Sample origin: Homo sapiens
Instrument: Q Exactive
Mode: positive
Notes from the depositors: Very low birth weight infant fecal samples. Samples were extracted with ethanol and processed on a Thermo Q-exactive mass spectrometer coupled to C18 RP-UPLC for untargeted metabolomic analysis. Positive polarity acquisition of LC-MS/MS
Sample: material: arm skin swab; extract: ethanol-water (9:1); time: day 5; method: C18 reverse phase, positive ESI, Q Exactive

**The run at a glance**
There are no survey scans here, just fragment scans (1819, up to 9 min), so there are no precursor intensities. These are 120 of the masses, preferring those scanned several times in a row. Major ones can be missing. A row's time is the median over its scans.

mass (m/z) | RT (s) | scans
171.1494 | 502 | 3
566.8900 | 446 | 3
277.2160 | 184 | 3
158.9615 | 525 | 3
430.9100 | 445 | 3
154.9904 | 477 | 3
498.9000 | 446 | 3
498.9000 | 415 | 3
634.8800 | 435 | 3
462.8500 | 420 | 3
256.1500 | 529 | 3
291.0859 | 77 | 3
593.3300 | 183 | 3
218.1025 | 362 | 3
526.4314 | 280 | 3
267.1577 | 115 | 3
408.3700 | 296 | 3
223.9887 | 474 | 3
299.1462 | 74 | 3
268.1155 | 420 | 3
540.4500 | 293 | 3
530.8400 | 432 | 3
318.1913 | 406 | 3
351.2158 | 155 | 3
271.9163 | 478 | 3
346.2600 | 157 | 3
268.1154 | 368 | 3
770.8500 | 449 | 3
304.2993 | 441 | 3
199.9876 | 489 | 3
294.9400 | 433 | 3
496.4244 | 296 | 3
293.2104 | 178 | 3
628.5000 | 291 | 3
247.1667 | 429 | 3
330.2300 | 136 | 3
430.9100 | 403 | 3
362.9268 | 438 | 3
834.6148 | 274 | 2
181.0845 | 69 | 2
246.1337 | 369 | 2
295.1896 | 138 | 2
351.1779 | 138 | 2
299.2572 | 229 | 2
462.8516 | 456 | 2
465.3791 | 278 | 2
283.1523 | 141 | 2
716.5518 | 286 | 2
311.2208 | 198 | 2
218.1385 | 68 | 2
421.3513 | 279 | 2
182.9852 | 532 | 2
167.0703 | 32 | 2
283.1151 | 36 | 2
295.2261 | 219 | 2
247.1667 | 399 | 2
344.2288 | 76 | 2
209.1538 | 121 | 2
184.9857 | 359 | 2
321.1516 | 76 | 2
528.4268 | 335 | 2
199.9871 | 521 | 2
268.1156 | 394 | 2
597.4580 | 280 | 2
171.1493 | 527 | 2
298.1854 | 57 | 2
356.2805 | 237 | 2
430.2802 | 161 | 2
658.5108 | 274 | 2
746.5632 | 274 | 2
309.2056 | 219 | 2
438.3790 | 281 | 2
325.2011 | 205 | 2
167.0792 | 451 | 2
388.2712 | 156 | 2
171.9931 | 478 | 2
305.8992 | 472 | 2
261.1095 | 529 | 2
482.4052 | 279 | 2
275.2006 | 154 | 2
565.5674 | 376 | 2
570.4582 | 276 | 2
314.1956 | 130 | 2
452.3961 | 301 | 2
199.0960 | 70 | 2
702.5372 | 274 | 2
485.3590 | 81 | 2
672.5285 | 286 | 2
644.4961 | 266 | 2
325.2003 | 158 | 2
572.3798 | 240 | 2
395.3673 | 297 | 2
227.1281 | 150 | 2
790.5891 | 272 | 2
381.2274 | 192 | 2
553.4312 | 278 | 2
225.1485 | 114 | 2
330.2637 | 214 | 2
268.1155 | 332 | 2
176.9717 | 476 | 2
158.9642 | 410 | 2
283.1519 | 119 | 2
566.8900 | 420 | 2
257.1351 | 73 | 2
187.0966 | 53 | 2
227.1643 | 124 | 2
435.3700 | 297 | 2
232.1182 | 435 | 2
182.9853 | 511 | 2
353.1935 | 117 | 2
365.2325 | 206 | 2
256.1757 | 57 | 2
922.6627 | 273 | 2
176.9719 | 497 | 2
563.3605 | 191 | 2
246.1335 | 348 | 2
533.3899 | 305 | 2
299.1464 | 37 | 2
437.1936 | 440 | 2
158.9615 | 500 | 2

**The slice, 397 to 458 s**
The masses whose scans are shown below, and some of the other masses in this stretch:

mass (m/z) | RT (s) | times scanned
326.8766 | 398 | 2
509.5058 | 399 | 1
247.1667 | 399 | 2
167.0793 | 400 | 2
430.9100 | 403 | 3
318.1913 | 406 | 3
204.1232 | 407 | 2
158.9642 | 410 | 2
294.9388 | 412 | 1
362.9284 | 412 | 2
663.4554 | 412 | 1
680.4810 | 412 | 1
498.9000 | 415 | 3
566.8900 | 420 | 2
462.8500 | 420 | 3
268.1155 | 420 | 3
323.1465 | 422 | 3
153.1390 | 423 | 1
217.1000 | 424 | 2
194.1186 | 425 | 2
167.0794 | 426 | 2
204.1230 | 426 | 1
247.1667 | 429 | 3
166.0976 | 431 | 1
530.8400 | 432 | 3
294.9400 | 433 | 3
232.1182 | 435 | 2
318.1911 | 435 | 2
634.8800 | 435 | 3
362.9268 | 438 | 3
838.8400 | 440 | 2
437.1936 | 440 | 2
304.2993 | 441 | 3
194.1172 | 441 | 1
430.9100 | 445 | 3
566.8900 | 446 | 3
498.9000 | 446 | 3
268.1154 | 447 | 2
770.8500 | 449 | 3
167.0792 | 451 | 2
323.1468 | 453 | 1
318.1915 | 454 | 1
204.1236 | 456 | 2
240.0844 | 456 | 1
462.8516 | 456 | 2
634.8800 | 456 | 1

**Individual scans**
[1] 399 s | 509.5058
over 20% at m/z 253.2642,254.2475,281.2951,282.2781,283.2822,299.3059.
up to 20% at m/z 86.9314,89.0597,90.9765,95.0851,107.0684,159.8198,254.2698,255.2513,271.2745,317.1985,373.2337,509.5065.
Likely formula C32H64N2O2 ([M+H]+, ion C32H65N2O2+). Estimated probability 0.92. Likely class: Fatty Acyls.
Chance of each structure for C32H64N2O2 [M+H]+:
N-[2-(tetradecanoylamino)ethyl]hexadecanamide, CCCCCCCCCCCCCCCC(=O)NCCNC(=O)CCCCCCCCCCCCC 50%
none of these 50%
Peaks:
509.5065 C32H65N2O2+ (precursor)
299.3059 C18H39N2O+
282.2781 C18H36NO+
281.2951 C18H37N2+
271.2745 C16H35N2O+
254.2475 C16H32NO+
253.2642 C16H33N2+
95.0851 C7H11+

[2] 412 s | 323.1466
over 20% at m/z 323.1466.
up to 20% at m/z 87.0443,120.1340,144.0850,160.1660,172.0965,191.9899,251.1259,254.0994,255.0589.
Likely formula C15H24O6 ([M+Na]+, ion C15H24NaO6+). Another ion of the same compound would help confirm this. Estimated probability 0.90.
Peaks:
323.1466 C15H24NaO6+ (precursor)
251.1259 C12H20NaO4+
87.0443 C4H7O2+

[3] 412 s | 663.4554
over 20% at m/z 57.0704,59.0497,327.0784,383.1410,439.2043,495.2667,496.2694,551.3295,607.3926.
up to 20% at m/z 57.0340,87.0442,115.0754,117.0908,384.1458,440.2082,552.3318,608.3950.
[M+H]+ of C42H63O4P. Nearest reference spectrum Tris(2,4-di-tert-butylphenyl)phosphate, CC(C)(C)c1ccc(OP(=O)(Oc2ccc(C(C)(C)C)cc2C(C)(C)C)Oc2ccc(C(C)(C)C)cc2C(C)(C)C)c(C(C)(C)C)c1; the fit is partial, so an isomer is as likely.
Peaks:
607.3926 C38H56O4P+
551.3295 C34H48O4P+
495.2667 C30H40O4P+
439.2043 C26H32O4P+
383.1410 C22H24O4P+
327.0784 C18H16O4P+

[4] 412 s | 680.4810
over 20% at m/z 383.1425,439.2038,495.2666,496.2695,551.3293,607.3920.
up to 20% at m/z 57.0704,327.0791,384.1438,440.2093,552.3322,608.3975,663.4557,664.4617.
Elutes with scan 3, and together they fit one molecule, C42H63O4P, as [M+H]+ there and [M+NH4]+ here. Likely Tris(2,4-di-tert-butylphenyl)phosphate, CC(C)(C)c1ccc(OP(=O)(Oc2ccc(C(C)(C)C)cc2C(C)(C)C)Oc2ccc(C(C)(C)C)cc2C(C)(C)C)c(C(C)(C)C)c1 (C42H63O4P, [M+NH4]+). Estimated probability 0.86. Likely class: Organic phosphoric acids and derivatives.
Chance of each structure for C42H63O4P [M+NH4]+:
Tris(2,4-di-tert-butylphenyl)phosphate, CC(C)(C)c1ccc(OP(=O)(Oc2ccc(C(C)(C)C)cc2C(C)(C)C)Oc2ccc(C(C)(C)C)cc2C(C)(C)C)c(C(C)(C)C)c1 86%
none of these 14%
Peaks:
664.4617 C42H65O4P+•
663.4557 C42H64O4P+
607.3920 C38H56O4P+
551.3293 C34H48O4P+
495.2666 C30H40O4P+
439.2038 C26H32O4P+
383.1425 C22H24O4P+
57.0704 C4H9+ from *C(C)(C)C

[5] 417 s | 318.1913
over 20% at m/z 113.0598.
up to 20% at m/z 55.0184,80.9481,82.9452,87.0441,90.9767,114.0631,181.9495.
Likely formula C15H24O6 ([M+NH4]+, ion C15H28NO6+). Estimated probability 0.98.
Chance of each structure for C15H24O6 [M+NH4]+:
2-[2-(2-prop-2-enoyloxypropoxy)propoxy]propyl prop-2-enoate, C=CC(=O)OCC(C)OCC(C)OCC(C)OC(=O)C=C 40%
C=CC(=O)OCC(C)OCC(C)OC(C)COC(=O)C=C 13%
C=CC(=O)OC(C)COCC(C)OCC(C)OC(=O)C=C 8%
C=CC(=O)OCC(C)OC(C)COCC(C)OC(=O)C=C 3%
3-[3-(3-prop-2-enoyloxypropoxy)propoxy]propyl prop-2-enoate, C=CC(=O)OCCCOCCCOCCCOC(=O)C=C 3%
none of these 33%
Peaks:
113.0598 C6H9O2+
55.0184 C3H3O+

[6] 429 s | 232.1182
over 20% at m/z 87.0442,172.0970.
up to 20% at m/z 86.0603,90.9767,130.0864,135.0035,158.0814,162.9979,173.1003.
Likely formula C10H17NO5 ([M+H]+, ion C10H18NO5+). Estimated probability 0.97. Likely class: Carboxylic acids and derivatives.
Chance of each structure for C10H17NO5 [M+H]+:
2-[acetyl(2-acetyloxyethyl)amino]ethyl acetate, CC(=O)OCCN(CCOC(C)=O)C(C)=O 35%
none of these 65%
Peaks:
172.0970 C8H14NO3+
87.0442 C4H7O2+
86.0603 C4H8NO+

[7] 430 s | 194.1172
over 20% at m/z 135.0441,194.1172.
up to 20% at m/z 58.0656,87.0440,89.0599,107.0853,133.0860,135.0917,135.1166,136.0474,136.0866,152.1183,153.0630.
Composition C11H16NO2+; not identified further. Estimated probability 1.00.
Chance of each structure for C11H16NO2 [M]+:
(4-carboxyphenyl)methyl-trimethylazanium, C[N+](C)(C)Cc1ccc(C(=O)O)cc1 15%
none of these 85%
Peaks:
194.1172 C11H16NO2+ (precursor)
135.1166 C10H15+
135.0441 C8H7O2+
87.0440 C4H7O2+
58.0656 C3H8N+

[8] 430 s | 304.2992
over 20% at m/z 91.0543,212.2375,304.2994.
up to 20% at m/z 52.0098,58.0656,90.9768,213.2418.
Benzododecinium, CCCCCCCCCCCC[N+](C)(C)Cc1ccccc1 or a close isomer (C21H38N, [M]+). Estimated probability 0.95. Likely class: Benzene and substituted derivatives.
Chance of each structure for C21H38N [M]+:
Benzododecinium, CCCCCCCCCCCC[N+](C)(C)Cc1ccccc1 48%
none of these 52%
Peaks:
304.2994 C21H38N+ (precursor)
212.2375 C14H30N+
91.0543 C7H7+
58.0656 C3H8N+

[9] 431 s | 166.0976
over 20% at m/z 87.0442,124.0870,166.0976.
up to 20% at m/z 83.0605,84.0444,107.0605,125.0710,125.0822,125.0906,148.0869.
Likely formula C8H11N3O ([M+H]+, ion C8H12N3O+). Estimated probability 0.97.
Chance of each structure for C8H11N3O [M+H]+:
N-(2,5-dimethylpyrimidin-4-yl)acetamide, CC(=O)Nc1nc(C)ncc1C (in silico) 7%
N-(4,6-dimethylpyrimidin-2-yl)acetamide, CC(=O)Nc1nc(C)cc(C)n1 5%
none of these 88%
Peaks:
166.0976 C8H12N3O+ (precursor)
148.0869 C8H10N3+
125.0710 C6H9N2O+
124.0870 C6H10N3+

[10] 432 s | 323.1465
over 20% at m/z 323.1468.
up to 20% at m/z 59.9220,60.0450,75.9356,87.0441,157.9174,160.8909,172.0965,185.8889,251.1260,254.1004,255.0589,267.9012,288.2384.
Likely formula C15H24O6 ([M+Na]+, ion C15H24NaO6+). Another ion of the same compound would help confirm this. Estimated probability 0.91.
Peaks:
323.1468 C15H24NaO6+ (precursor)
251.1260 C12H20NaO4+
87.0441 C4H7O2+

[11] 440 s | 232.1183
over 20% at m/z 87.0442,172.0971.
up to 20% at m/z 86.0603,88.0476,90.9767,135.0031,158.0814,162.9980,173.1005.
Likely formula C10H17NO5 ([M+H]+, ion C10H18NO5+). Estimated probability 0.97. Likely class: Carboxylic acids and derivatives.
Chance of each structure for C10H17NO5 [M+H]+:
2-[acetyl(2-acetyloxyethyl)amino]ethyl acetate, CC(=O)OCCN(CCOC(C)=O)C(C)=O 35%
none of these 65%
Peaks:
172.0971 C8H14NO3+
87.0442 C4H7O2+
86.0603 C4H8NO+

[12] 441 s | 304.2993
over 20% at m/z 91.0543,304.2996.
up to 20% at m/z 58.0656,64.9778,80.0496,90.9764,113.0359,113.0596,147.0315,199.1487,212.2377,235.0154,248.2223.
Benzododecinium, CCCCCCCCCCCC[N+](C)(C)Cc1ccccc1 or a close isomer (C21H38N, [M]+). Estimated probability 0.97. Likely class: Benzene and substituted derivatives.
Peaks:
304.2996 C21H38N+ (precursor)
212.2377 C14H30N+
91.0543 C7H7+
80.0496 C5H6N+
58.0656 C3H8N+

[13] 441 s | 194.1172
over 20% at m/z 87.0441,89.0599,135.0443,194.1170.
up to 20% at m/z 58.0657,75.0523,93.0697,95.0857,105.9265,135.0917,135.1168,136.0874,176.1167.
Composition C11H16NO2+; not identified further. Estimated probability 1.00.
Chance of each structure for C11H16NO2 [M]+:
(4-carboxyphenyl)methyl-trimethylazanium, C[N+](C)(C)Cc1ccc(C(=O)O)cc1 15%
none of these 85%
Peaks:
194.1170 C11H16NO2+ (precursor)
135.1168 C10H15+
135.0443 C8H7O2+
95.0857 C7H11+
93.0697 C7H9+
87.0441 C4H7O2+
58.0657 C3H8N+

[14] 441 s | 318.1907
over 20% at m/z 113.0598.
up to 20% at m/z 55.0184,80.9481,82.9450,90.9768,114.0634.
Likely formula C15H24O6 ([M+NH4]+, ion C15H28NO6+). Estimated probability 0.98.
Chance of each structure for C15H24O6 [M+NH4]+:
2-[2-(2-prop-2-enoyloxypropoxy)propoxy]propyl prop-2-enoate, C=CC(=O)OCC(C)OCC(C)OCC(C)OC(=O)C=C 40%
C=CC(=O)OCC(C)OCC(C)OC(C)COC(=O)C=C 13%
C=CC(=O)OC(C)COCC(C)OCC(C)OC(=O)C=C 8%
C=CC(=O)OCC(C)OC(C)COCC(C)OC(=O)C=C 3%
3-[3-(3-prop-2-enoyloxypropoxy)propoxy]propyl prop-2-enoate, C=CC(=O)OCCCOCCCOCCCOC(=O)C=C 3%
none of these 33%
Peaks:
113.0598 C6H9O2+
55.0184 C3H3O+

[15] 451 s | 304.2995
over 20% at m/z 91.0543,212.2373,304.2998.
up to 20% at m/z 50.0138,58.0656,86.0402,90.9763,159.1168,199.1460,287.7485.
Benzododecinium, CCCCCCCCCCCC[N+](C)(C)Cc1ccccc1 or a close isomer (C21H38N, [M]+). Estimated probability 0.93. Likely class: Benzene and substituted derivatives.
Chance of each structure for C21H38N [M]+:
Benzododecinium, CCCCCCCCCCCC[N+](C)(C)Cc1ccccc1 47%
none of these 53%
Peaks:
304.2998 C21H38N+ (precursor)
212.2373 C14H30N+
159.1168 C12H15+
91.0543 C7H7+
58.0656 C3H8N+

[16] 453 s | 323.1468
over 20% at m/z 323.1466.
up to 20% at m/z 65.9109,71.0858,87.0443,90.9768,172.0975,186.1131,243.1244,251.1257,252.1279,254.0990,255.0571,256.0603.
Likely formula C15H24O6 ([M+Na]+, ion C15H24NaO6+). Another ion of the same compound would help confirm this. Estimated probability 0.91.
Peaks:
323.1466 C15H24NaO6+ (precursor)
251.1257 C12H20NaO4+
87.0443 C4H7O2+
71.0858 C5H11+

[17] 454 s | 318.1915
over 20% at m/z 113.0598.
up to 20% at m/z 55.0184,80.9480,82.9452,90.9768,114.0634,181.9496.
Likely formula C15H24O6 ([M+NH4]+, ion C15H28NO6+). Estimated probability 0.98.
Chance of each structure for C15H24O6 [M+NH4]+:
2-[2-(2-prop-2-enoyloxypropoxy)propoxy]propyl prop-2-enoate, C=CC(=O)OCC(C)OCC(C)OCC(C)OC(=O)C=C 40%
C=CC(=O)OCC(C)OCC(C)OC(C)COC(=O)C=C 13%
C=CC(=O)OC(C)COCC(C)OCC(C)OC(=O)C=C 8%
C=CC(=O)OCC(C)OC(C)COCC(C)OC(=O)C=C 3%
3-[3-(3-prop-2-enoyloxypropoxy)propoxy]propyl prop-2-enoate, C=CC(=O)OCCCOCCCOCCCOC(=O)C=C 3%
none of these 33%
Peaks:
113.0598 C6H9O2+
55.0184 C3H3O+

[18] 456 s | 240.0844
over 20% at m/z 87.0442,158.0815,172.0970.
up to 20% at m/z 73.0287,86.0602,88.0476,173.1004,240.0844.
Composition C9H15NNaO5+; not identified further. Another ion of the same compound would help confirm this. Estimated probability 0.94.
Peaks:
240.0844 C9H15NNaO5+ (precursor)
172.0970 C8H14NO3+
158.0815 C7H12NO3+
87.0442 C4H7O2+
86.0602 C4H8NO+

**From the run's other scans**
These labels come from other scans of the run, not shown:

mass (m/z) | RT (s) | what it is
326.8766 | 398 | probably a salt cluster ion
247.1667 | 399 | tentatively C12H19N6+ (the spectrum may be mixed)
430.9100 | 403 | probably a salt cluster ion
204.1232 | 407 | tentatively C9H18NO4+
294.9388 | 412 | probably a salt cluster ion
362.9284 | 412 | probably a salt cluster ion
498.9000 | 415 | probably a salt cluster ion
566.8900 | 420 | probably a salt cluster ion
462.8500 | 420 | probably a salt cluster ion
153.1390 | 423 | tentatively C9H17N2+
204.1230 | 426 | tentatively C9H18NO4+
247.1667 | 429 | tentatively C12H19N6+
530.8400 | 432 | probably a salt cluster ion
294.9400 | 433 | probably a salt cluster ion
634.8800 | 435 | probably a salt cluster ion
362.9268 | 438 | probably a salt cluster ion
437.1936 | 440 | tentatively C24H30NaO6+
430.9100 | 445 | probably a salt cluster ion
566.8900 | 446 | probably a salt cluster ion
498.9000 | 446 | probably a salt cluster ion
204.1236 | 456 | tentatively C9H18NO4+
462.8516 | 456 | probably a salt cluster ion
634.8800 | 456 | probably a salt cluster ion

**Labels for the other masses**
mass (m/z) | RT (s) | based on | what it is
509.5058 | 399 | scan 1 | probably C32H64N2O2 [M+H]+
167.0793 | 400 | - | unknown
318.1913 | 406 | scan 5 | probably C15H24O6 [M+NH4]+
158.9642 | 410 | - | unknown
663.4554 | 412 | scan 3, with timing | probably [M+H]+ of the molecule that gives 680.4810 (likely Tris(2,4-di-tert-butylphenyl)phosphate), usually a lab contaminant
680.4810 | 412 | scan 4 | likely Tris(2,4-di-tert-butylphenyl)phosphate, C42H63O4P [M+NH4]+, usually a lab contaminant
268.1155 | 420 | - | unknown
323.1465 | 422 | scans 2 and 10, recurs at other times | probably C15H24O6 [M+Na]+ (perhaps background, or a peak's tail)
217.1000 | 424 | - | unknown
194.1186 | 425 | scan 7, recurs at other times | C11H16NO2+ (perhaps background, or a peak's tail)
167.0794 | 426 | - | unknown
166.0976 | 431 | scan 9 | probably C8H11N3O [M+H]+
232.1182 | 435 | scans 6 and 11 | probably C10H17NO5 [M+H]+
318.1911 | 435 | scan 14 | probably C15H24O6 [M+NH4]+
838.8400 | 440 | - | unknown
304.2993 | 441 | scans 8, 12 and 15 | Benzododecinium or an isomer, C21H38N [M]+, usually a lab contaminant
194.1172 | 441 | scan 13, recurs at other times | C11H16NO2+ (perhaps background, or a peak's tail)
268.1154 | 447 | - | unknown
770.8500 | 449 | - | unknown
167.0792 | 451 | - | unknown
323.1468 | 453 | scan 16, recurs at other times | probably C15H24O6 [M+Na]+ (perhaps background, or a peak's tail)
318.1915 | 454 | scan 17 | probably C15H24O6 [M+NH4]+
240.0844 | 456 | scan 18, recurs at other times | probably C9H15NNaO5+ (perhaps background, or a peak's tail)

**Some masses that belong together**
- At 412 s, 2 masses probably come from one molecule, likely Tris(2,4-di-tert-butylphenyl)phosphate (C42H63O4P), usually a lab contaminant: 680.4810 [M+NH4]+ and 663.4554 [M+H]+.